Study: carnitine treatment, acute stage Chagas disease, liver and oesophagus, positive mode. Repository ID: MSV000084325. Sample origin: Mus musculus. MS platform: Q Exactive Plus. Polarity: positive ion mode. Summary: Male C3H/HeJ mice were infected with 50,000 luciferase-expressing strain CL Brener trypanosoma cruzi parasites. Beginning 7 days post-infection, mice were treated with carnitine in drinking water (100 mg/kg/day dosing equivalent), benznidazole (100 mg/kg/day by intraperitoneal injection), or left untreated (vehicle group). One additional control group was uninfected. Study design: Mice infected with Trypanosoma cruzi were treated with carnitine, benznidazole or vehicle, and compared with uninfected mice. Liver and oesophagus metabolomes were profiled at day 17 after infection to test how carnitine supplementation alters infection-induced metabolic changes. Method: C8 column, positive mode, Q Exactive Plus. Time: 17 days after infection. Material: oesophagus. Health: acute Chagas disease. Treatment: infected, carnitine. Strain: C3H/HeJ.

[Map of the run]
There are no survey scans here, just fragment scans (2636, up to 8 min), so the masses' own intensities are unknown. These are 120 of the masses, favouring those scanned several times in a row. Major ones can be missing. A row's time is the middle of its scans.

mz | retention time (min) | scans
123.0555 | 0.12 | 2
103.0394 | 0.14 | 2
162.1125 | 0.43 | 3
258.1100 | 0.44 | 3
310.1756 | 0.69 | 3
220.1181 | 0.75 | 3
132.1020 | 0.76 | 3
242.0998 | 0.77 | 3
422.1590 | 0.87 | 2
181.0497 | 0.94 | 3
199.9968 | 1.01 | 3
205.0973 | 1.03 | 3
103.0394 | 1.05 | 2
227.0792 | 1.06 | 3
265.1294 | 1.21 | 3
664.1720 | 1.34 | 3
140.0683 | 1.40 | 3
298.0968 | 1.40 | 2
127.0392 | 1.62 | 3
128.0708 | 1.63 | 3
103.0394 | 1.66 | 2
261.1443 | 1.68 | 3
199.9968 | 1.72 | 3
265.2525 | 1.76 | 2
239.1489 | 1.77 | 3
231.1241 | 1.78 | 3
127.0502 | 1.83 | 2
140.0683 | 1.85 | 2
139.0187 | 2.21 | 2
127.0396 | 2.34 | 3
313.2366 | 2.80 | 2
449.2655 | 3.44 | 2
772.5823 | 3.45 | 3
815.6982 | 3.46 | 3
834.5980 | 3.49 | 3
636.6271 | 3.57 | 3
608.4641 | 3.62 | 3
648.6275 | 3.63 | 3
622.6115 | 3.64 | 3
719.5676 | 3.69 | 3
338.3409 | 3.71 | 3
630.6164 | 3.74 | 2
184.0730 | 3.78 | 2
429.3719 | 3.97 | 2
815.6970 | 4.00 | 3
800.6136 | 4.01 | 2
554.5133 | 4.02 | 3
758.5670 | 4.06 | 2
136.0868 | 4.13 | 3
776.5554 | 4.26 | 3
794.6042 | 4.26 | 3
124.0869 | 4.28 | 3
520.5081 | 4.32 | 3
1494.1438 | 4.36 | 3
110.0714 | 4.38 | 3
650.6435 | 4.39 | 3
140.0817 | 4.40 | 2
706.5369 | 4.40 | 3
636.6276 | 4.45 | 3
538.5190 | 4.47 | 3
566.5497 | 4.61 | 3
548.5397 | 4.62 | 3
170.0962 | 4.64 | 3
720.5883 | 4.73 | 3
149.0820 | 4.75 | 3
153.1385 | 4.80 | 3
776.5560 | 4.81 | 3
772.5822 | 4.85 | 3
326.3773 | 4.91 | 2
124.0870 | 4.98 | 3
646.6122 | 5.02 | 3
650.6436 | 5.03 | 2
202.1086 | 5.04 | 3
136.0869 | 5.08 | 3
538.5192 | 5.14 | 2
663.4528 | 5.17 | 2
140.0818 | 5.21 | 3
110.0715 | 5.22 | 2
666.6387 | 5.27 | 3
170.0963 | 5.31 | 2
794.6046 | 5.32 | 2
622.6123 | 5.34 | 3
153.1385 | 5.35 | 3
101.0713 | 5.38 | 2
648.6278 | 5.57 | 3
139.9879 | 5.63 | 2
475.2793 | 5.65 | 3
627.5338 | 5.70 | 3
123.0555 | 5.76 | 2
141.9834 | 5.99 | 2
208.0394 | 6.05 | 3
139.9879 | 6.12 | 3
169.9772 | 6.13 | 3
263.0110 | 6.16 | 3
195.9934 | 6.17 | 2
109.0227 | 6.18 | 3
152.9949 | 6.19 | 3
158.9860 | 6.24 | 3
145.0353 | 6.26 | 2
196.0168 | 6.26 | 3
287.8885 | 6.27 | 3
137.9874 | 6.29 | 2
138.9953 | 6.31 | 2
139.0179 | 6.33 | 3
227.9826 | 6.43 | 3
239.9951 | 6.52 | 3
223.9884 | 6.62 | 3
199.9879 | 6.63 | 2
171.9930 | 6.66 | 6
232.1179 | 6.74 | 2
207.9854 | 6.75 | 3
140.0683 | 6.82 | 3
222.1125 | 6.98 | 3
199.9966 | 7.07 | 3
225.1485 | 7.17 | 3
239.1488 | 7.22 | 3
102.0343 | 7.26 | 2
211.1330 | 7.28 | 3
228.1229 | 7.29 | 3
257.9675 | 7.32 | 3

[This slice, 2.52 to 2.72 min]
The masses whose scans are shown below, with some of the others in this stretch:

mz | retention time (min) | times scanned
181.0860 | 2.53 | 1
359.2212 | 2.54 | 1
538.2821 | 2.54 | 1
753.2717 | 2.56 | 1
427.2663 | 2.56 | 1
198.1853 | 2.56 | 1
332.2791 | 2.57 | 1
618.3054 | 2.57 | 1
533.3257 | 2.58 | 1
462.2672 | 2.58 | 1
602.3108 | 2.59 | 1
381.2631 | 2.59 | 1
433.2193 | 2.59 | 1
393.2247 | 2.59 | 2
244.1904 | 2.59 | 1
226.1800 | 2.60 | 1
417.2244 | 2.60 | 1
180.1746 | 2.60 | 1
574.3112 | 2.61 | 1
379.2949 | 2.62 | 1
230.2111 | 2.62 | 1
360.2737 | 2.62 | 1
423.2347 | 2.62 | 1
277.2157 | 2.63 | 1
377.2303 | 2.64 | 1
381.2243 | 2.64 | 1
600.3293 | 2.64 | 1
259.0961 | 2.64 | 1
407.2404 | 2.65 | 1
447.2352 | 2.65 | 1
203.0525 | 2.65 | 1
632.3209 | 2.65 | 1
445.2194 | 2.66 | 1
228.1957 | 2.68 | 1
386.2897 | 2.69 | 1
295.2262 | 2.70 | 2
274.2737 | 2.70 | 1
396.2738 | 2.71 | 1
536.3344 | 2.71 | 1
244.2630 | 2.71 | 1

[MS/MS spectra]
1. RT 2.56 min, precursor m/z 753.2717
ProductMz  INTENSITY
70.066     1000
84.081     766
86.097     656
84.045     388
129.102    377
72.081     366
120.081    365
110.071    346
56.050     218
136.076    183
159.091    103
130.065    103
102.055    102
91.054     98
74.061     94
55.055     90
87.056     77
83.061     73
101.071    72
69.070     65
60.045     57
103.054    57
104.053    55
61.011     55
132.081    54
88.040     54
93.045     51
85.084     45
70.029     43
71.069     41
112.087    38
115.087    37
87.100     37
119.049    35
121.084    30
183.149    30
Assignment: Ranked ion formulas (unconfirmed): C34H45N2O17+ 0.10. Fragments with one fitting formula: 159.091 C10H11N2+, 132.081 C9H10N+, 130.065 C9H8N+, 120.081 C8H10N+, 103.054 C8H7+, 102.055 C4H8NO2+, 101.071 C4H9N2O+, 93.045 C5H5N2+, 91.054 C7H7+, 88.040 C3H6NO2+, 87.056 C3H7N2O+, 86.097 C5H12N+, 84.081 C5H10N+, 84.045 C4H6NO+, 83.061 C4H7N2+, 74.061 C3H8NO+, 72.081 C4H10N+, 70.066 C4H8N+, 69.070 C5H9+, 60.045 C2H6NO+, 56.050 C3H6N+, 55.055 C4H7+. Possible markers: 120.081 (phenylalanine immonium), 86.097 (leucine or isoleucine immonium), 84.081 (lysine or pipecolate immonium).

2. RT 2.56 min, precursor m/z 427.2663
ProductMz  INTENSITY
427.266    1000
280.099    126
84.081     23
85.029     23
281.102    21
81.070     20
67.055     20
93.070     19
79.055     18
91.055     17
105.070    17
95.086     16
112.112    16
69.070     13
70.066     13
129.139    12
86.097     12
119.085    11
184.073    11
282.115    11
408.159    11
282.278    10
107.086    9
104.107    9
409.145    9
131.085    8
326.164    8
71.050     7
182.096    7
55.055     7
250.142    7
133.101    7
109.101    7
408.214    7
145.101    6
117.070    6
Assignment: Fragments with one fitting formula: 145.101 C11H13+, 133.101 C10H13+, 131.085 C10H11+, 129.139 C7H17N2+, 119.085 C9H11+, 117.070 C9H9+, 112.112 C7H14N+, 109.101 C8H13+, 107.086 C8H11+, 105.070 C8H9+, 104.107 C5H14NO+, 95.086 C7H11+, 93.070 C7H9+, 91.055 C7H7+, 86.097 C5H12N+, 85.029 C4H5O2+, 84.081 C5H10N+, 81.070 C6H9+, 79.055 C6H7+, 71.050 C4H7O+, 70.066 C4H8N+, 69.070 C5H9+, 67.055 C5H7+, 55.055 C4H7+. Possible markers: 84.081 (lysine or pipecolate immonium).

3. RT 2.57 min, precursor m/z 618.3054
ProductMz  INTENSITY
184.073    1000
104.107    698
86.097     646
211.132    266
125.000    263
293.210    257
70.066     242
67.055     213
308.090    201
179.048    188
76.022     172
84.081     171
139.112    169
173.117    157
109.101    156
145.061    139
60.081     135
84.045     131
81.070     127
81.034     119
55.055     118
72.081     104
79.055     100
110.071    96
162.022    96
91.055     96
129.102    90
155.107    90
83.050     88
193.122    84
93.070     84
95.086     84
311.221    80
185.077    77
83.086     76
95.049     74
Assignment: Fragments with one fitting formula: 145.061 C5H9N2O3+, 109.101 C8H13+, 104.107 C5H14NO+, 95.086 C7H11+, 95.049 C6H7O+, 93.070 C7H9+, 91.055 C7H7+, 86.097 C5H12N+, 84.081 C5H10N+, 84.045 C4H6NO+, 83.086 C6H11+, 83.050 C5H7O+, 81.070 C6H9+, 81.034 C5H5O+, 79.055 C6H7+, 72.081 C4H10N+, 70.066 C4H8N+, 67.055 C5H7+, 60.081 C3H10N+, 55.055 C4H7+. Possible markers: 104.107 (choline), 84.081 (lysine or pipecolate immonium), 70.066 (proline immonium).

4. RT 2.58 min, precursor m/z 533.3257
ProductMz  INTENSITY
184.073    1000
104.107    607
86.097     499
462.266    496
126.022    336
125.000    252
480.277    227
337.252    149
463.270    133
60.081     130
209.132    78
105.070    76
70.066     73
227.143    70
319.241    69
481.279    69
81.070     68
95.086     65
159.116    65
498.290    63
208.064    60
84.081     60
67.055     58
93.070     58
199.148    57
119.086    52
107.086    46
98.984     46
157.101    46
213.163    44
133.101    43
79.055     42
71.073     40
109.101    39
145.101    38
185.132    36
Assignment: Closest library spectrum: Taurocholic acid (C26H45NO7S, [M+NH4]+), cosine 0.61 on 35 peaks; too weak to name it. Fragments with one fitting formula: 159.116 C12H15+, 119.086 C9H11+, 105.070 C8H9+, 104.107 C5H14NO+, 95.086 C7H11+, 93.070 C7H9+, 86.097 C5H12N+, 84.081 C5H10N+, 81.070 C6H9+, 70.066 C4H8N+, 67.055 C5H7+, 60.081 C3H10N+. Possible markers: 104.107 (choline).

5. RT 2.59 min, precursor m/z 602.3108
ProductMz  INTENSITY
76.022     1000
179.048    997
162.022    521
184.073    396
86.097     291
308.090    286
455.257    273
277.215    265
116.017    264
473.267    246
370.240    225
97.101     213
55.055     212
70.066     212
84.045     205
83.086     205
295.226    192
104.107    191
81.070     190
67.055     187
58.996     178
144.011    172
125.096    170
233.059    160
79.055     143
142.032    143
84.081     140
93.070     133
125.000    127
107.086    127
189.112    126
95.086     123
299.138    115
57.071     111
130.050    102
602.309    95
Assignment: Fragments with one fitting formula: 130.050 C5H8NO3+, 107.086 C8H11+, 104.107 C5H14NO+, 97.101 C7H13+, 95.086 C7H11+, 93.070 C7H9+, 86.097 C5H12N+, 84.081 C5H10N+, 84.045 C4H6NO+, 83.086 C6H11+, 81.070 C6H9+, 79.055 C6H7+, 70.066 C4H8N+, 67.055 C5H7+, 57.071 C4H9+, 55.055 C4H7+. Possible markers: 104.107 (choline), 84.045 (glutamate or glutamine fragment), 70.066 (proline immonium).

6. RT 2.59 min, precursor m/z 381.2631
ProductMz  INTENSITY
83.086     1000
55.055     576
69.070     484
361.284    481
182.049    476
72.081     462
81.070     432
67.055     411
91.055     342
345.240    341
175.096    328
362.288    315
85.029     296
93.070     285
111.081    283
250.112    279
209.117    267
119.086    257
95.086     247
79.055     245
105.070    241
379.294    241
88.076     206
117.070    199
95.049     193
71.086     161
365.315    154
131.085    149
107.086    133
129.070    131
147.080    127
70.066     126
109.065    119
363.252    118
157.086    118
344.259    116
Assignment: Fragments with one fitting formula: 131.085 C10H11+, 129.070 C10H9+, 119.086 C9H11+, 117.070 C9H9+, 107.086 C8H11+, 105.070 C8H9+, 95.086 C7H11+, 95.049 C6H7O+, 93.070 C7H9+, 91.055 C7H7+, 88.076 C4H10NO+, 85.029 C4H5O2+, 83.086 C6H11+, 81.070 C6H9+, 79.055 C6H7+, 72.081 C4H10N+, 71.086 C5H11+, 70.066 C4H8N+, 69.070 C5H9+, 67.055 C5H7+, 55.055 C4H7+. Possible markers: 91.055 (benzyl or tropylium).

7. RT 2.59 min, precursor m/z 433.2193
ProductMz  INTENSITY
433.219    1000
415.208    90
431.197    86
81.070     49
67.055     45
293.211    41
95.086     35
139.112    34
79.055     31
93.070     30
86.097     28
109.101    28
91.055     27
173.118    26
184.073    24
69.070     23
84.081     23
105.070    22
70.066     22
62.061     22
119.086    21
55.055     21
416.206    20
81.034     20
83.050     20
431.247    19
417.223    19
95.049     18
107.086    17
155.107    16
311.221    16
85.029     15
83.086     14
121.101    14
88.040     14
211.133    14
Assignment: Fragments with one fitting formula: 121.101 C9H13+, 119.086 C9H11+, 109.101 C8H13+, 107.086 C8H11+, 105.070 C8H9+, 95.086 C7H11+, 93.070 C7H9+, 91.055 C7H7+, 88.040 C3H6NO2+, 86.097 C5H12N+, 85.029 C4H5O2+, 84.081 C5H10N+, 83.086 C6H11+, 83.050 C5H7O+, 81.070 C6H9+, 81.034 C5H5O+, 79.055 C6H7+, 70.066 C4H8N+, 69.070 C5H9+, 67.055 C5H7+, 62.061 C2H8NO+, 55.055 C4H7+. Possible markers: 91.055 (benzyl or tropylium), 84.081 (lysine or pipecolate immonium), 70.066 (proline immonium).

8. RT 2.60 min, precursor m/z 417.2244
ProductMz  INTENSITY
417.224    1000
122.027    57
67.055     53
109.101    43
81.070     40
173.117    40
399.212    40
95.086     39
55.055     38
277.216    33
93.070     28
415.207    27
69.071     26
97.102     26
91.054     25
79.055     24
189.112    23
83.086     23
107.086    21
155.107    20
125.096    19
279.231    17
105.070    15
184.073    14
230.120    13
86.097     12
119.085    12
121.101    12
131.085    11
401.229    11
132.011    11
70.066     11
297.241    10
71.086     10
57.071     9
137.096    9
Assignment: Fragments with one fitting formula: 131.085 C10H11+, 121.101 C9H13+, 119.085 C9H11+, 109.101 C8H13+, 107.086 C8H11+, 105.070 C8H9+, 97.102 C7H13+, 95.086 C7H11+, 93.070 C7H9+, 91.054 C7H7+, 86.097 C5H12N+, 83.086 C6H11+, 81.070 C6H9+, 79.055 C6H7+, 71.086 C5H11+, 70.066 C4H8N+, 69.071 C5H9+, 67.055 C5H7+, 57.071 C4H9+, 55.055 C4H7+. Possible markers: 91.054 (benzyl or tropylium), 70.066 (proline immonium).

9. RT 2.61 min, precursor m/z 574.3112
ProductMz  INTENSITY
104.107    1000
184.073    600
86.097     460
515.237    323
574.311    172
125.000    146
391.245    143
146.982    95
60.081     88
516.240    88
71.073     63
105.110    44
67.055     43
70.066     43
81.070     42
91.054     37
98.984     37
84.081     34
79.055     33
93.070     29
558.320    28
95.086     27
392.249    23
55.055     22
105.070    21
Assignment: Tentatively the lipid LPC 18:2;O2 (C26H50NO9P, [M+Na]+). This scan alone may not settle the call. Confidence 0.74.
Peaks:
574.311: precursor
515.237: C23H41NaO9P+ (C3H9N lost)
391.245: C21H36NaO5+
146.982: C2H5NaO4P+
104.107: C5H14NO+
86.097: C5H12N+
81.070: C6H9+
70.066: C4H8N+
67.055: C5H7+
60.081: C3H10N+

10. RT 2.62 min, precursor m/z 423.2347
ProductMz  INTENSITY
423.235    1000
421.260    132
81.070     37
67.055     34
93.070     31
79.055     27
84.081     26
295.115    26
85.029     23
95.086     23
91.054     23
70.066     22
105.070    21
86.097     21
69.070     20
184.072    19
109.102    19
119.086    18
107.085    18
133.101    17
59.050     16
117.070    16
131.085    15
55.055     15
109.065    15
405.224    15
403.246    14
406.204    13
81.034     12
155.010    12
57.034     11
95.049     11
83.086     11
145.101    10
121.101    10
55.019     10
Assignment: Losses from the precursor: H2O to 405.224. Fragments with one fitting formula: 145.101 C11H13+, 133.101 C10H13+, 131.085 C10H11+, 121.101 C9H13+, 119.086 C9H11+, 117.070 C9H9+, 109.102 C8H13+, 107.085 C8H11+, 105.070 C8H9+, 95.086 C7H11+, 95.049 C6H7O+, 93.070 C7H9+, 91.054 C7H7+, 86.097 C5H12N+, 85.029 C4H5O2+, 84.081 C5H10N+, 83.086 C6H11+, 81.070 C6H9+, 81.034 C5H5O+, 79.055 C6H7+, 70.066 C4H8N+, 69.070 C5H9+, 67.055 C5H7+, 59.050 C3H7O+, 57.034 C3H5O+, 55.055 C4H7+, 55.019 C3H3O+. Possible markers: 91.054 (benzyl or tropylium), 84.081 (lysine or pipecolate immonium), 70.066 (proline immonium).

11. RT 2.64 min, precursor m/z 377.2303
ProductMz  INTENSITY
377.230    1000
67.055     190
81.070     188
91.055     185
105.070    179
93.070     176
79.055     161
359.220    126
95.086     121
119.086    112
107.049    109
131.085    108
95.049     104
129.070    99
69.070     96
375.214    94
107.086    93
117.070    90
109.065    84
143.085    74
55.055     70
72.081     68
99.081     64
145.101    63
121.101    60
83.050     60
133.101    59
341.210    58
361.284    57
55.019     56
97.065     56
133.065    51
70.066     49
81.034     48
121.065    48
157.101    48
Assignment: Losses from the precursor: H2O to 359.220, 2 H2O to 341.210. Fragments with one fitting formula: 157.101 C12H13+, 145.101 C11H13+, 143.085 C11H11+, 133.101 C10H13+, 131.085 C10H11+, 129.070 C10H9+, 121.101 C9H13+, 119.086 C9H11+, 117.070 C9H9+, 107.086 C8H11+, 105.070 C8H9+, 99.081 C6H11O+, 95.086 C7H11+, 95.049 C6H7O+, 93.070 C7H9+, 91.055 C7H7+, 83.050 C5H7O+, 81.070 C6H9+, 81.034 C5H5O+, 79.055 C6H7+, 72.081 C4H10N+, 70.066 C4H8N+, 69.070 C5H9+, 67.055 C5H7+, 55.055 C4H7+, 55.019 C3H3O+. Possible markers: 91.055 (benzyl or tropylium), 70.066 (proline immonium).

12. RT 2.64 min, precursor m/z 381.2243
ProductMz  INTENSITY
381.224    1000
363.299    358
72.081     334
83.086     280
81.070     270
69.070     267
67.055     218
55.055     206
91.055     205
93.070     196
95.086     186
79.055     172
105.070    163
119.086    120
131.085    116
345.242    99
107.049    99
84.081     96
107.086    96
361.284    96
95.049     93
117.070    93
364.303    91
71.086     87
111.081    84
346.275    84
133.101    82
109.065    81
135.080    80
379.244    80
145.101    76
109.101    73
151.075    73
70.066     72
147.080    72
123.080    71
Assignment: Fragments with one fitting formula: 145.101 C11H13+, 133.101 C10H13+, 131.085 C10H11+, 119.086 C9H11+, 117.070 C9H9+, 109.101 C8H13+, 107.086 C8H11+, 107.049 C7H7O+, 105.070 C8H9+, 95.086 C7H11+, 93.070 C7H9+, 91.055 C7H7+, 84.081 C5H10N+, 83.086 C6H11+, 81.070 C6H9+, 79.055 C6H7+, 72.081 C4H10N+, 71.086 C5H11+, 70.066 C4H8N+, 69.070 C5H9+, 67.055 C5H7+, 55.055 C4H7+. Possible markers: 91.055 (benzyl or tropylium), 84.081 (lysine or pipecolate immonium), 70.066 (proline immonium).

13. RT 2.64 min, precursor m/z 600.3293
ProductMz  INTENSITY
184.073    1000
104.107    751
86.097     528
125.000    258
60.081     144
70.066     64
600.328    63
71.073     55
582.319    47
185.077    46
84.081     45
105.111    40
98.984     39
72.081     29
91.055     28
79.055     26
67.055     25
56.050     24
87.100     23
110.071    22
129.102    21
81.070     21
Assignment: C30H51NO9P+; most likely C30H50NO9P as [M+H]+. No structure assigned. Confidence 0.73. Class: Glycerophospholipids.
Peaks:
600.328: precursor
582.319: C30H49NO8P+ (H2O lost)
184.073: C5H15NO4P+
125.000: C2H6O4P+
104.107: C5H14NO+
86.097: C5H12N+
84.081: C5H10N+
70.066: C4H8N+
60.081: C3H10N+

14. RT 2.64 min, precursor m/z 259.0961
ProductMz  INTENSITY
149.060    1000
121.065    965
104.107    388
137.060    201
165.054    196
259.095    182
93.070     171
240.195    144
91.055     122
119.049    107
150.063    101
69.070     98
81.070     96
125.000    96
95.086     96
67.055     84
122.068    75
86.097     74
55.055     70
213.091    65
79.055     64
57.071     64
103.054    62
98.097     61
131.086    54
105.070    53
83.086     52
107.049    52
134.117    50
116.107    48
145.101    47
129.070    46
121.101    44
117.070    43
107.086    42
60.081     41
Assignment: Likely O-Desmethylangolensin, CC(C(=O)c1ccc(O)cc1O)c1ccc(O)cc1 (C15H14O4, [M+H]+). Confidence 0.89.
Peaks:
259.095: precursor
213.091: C14H13O2+ (CH2O2 lost)
165.054: C9H9O3+ (C6H6O lost)
149.060: C9H9O2+
145.101: C11H13+
137.060: C8H9O2+
131.086: C10H11+
129.070: C10H9+
121.065: C8H9O+
119.049: C8H7O+
117.070: C9H9+
107.086: C8H11+
107.049: C7H7O+
105.070: C8H9+
103.054: C8H7+
95.086: C7H11+
93.070: C7H9+
91.055: C7H7+ benzyl/tropylium
81.070: C6H9+
79.055: C6H7+
69.070: C5H9+
67.055: C5H7+
57.071: C4H9+
55.055: C4H7+
Structure candidates for C15H14O4 [M+H]+, most likely first:
O-Desmethylangolensin, CC(C(=O)c1ccc(O)cc1O)c1ccc(O)cc1, p=0.89
other, p=0.11

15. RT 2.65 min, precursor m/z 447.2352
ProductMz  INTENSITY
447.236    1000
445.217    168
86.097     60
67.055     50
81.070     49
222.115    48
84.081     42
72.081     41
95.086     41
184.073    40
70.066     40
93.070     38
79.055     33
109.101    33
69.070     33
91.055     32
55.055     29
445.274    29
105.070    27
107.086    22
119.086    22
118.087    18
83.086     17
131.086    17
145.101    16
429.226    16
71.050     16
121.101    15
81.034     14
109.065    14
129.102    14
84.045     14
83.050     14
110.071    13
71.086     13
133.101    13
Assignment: Ranked ion formulas (unconfirmed): C20H35N2O9+ 0.14. Fragments with one fitting formula: 145.101 C11H13+, 133.101 C10H13+, 131.086 C10H11+, 121.101 C9H13+, 119.086 C9H11+, 118.087 C5H12NO2+, 109.101 C8H13+, 107.086 C8H11+, 105.070 C8H9+, 95.086 C7H11+, 93.070 C7H9+, 91.055 C7H7+, 86.097 C5H12N+, 84.081 C5H10N+, 84.045 C4H6NO+, 83.086 C6H11+, 83.050 C5H7O+, 81.070 C6H9+, 81.034 C5H5O+, 79.055 C6H7+, 72.081 C4H10N+, 71.086 C5H11+, 71.050 C4H7O+, 70.066 C4H8N+, 69.070 C5H9+, 67.055 C5H7+, 55.055 C4H7+. Possible markers: 91.055 (benzyl or tropylium), 84.081 (lysine or pipecolate immonium), 70.066 (proline immonium).

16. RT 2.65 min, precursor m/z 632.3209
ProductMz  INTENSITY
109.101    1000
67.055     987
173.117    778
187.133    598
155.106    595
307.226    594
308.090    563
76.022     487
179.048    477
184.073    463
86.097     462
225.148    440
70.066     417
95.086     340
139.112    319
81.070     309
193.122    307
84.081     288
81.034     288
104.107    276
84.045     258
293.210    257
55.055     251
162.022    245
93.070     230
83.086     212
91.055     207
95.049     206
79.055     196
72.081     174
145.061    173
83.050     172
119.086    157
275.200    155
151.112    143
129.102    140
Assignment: Ranked ion formulas (unconfirmed): C37H46NO8+ 0.30. Fragments with one fitting formula: 145.061 C5H9N2O3+, 119.086 C9H11+, 109.101 C8H13+, 104.107 C5H14NO+, 95.086 C7H11+, 95.049 C6H7O+, 93.070 C7H9+, 91.055 C7H7+, 86.097 C5H12N+, 84.081 C5H10N+, 84.045 C4H6NO+, 83.086 C6H11+, 83.050 C5H7O+, 81.070 C6H9+, 81.034 C5H5O+, 79.055 C6H7+, 72.081 C4H10N+, 70.066 C4H8N+, 67.055 C5H7+, 55.055 C4H7+. Possible markers: 104.107 (choline), 91.055 (benzyl or tropylium), 84.081 (lysine or pipecolate immonium).

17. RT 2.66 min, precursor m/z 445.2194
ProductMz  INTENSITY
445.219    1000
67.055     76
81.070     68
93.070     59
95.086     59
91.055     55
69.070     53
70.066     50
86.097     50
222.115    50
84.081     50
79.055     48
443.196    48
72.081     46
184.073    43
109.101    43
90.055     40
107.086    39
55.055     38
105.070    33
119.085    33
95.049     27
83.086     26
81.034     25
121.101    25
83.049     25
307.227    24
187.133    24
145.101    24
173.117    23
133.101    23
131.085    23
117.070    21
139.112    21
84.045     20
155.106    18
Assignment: Ranked ion formulas (unconfirmed): C20H33N2O9+ 0.16. Fragments with one fitting formula: 145.101 C11H13+, 133.101 C10H13+, 131.085 C10H11+, 121.101 C9H13+, 119.085 C9H11+, 117.070 C9H9+, 109.101 C8H13+, 107.086 C8H11+, 105.070 C8H9+, 95.086 C7H11+, 93.070 C7H9+, 91.055 C7H7+, 90.055 C3H8NO2+, 86.097 C5H12N+, 84.081 C5H10N+, 84.045 C4H6NO+, 83.086 C6H11+, 83.049 C5H7O+, 81.070 C6H9+, 81.034 C5H5O+, 79.055 C6H7+, 72.081 C4H10N+, 70.066 C4H8N+, 69.070 C5H9+, 67.055 C5H7+, 55.055 C4H7+. Possible markers: 91.055 (benzyl or tropylium), 84.081 (lysine or pipecolate immonium), 84.045 (glutamate or glutamine fragment).

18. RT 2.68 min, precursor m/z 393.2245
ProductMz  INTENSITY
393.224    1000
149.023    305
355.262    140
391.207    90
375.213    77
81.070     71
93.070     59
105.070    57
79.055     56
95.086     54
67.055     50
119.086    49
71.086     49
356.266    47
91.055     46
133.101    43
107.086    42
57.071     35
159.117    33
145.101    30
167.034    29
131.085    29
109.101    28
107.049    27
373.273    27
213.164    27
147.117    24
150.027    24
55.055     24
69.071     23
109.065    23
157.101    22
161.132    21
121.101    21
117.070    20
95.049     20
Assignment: Ion formula probably C20H34NaO6+. Confidence 0.50.
Peaks:
393.224: precursor
375.213: C20H32NaO5+ (H2O lost)
213.164: C16H21+
167.034: C8H7O4+
161.132: C12H17+
159.117: C12H15+
157.101: C12H13+
149.023: C8H5O3+
147.117: C11H15+
145.101: C11H13+
133.101: C10H13+
131.085: C10H11+
121.101: C9H13+
119.086: C9H11+
117.070: C9H9+
109.101: C8H13+
109.065: C7H9O+
107.086: C8H11+
107.049: C7H7O+
105.070: C8H9+
95.086: C7H11+
95.049: C6H7O+
93.070: C7H9+
91.055: C7H7+
81.070: C6H9+
79.055: C6H7+
71.086: C5H11+
69.071: C5H9+
67.055: C5H7+
57.071: C4H9+
55.055: C4H7+

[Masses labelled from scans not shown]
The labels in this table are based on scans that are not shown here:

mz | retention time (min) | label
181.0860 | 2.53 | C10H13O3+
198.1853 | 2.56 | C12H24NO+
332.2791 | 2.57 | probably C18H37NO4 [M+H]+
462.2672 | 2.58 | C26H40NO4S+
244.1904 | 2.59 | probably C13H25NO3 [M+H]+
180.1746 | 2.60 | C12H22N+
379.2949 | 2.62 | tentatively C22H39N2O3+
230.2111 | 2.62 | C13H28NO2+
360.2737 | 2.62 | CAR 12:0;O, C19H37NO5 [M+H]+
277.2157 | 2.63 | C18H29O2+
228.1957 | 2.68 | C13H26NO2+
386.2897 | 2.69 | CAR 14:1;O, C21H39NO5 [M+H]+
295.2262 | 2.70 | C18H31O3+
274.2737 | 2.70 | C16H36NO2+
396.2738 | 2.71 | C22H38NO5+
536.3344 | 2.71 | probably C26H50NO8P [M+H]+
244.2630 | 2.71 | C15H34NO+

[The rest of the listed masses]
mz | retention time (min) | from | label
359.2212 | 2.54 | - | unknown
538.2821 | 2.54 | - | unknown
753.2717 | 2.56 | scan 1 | unknown
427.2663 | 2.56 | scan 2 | unknown
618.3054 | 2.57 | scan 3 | unknown
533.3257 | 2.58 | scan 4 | unknown
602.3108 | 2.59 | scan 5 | unknown
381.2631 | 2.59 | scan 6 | unknown
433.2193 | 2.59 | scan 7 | unknown
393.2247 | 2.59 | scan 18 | tentatively C20H34NaO6+
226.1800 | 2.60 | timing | probably [M+H-H2O]+ of the molecule that gives 244.1904 (C13H25NO3)
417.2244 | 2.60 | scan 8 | unknown
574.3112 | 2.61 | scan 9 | tentatively LPC 18:2;O2, C26H50NO9P [M+Na]+
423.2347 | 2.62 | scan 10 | unknown
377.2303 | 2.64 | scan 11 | unknown
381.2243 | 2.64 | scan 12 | unknown
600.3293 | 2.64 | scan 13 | probably C30H50NO9P [M+H]+
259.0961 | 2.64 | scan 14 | likely O-Desmethylangolensin, C15H14O4 [M+H]+
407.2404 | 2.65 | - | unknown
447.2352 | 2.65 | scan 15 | unknown
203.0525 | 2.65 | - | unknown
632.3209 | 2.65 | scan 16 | unknown
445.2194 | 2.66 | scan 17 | unknown

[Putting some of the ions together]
- At 2.59 min, 2 masses probably come from one molecule, C13H25NO3: 244.1904 [M+H]+ and 226.1800 [M+H-H2O]+.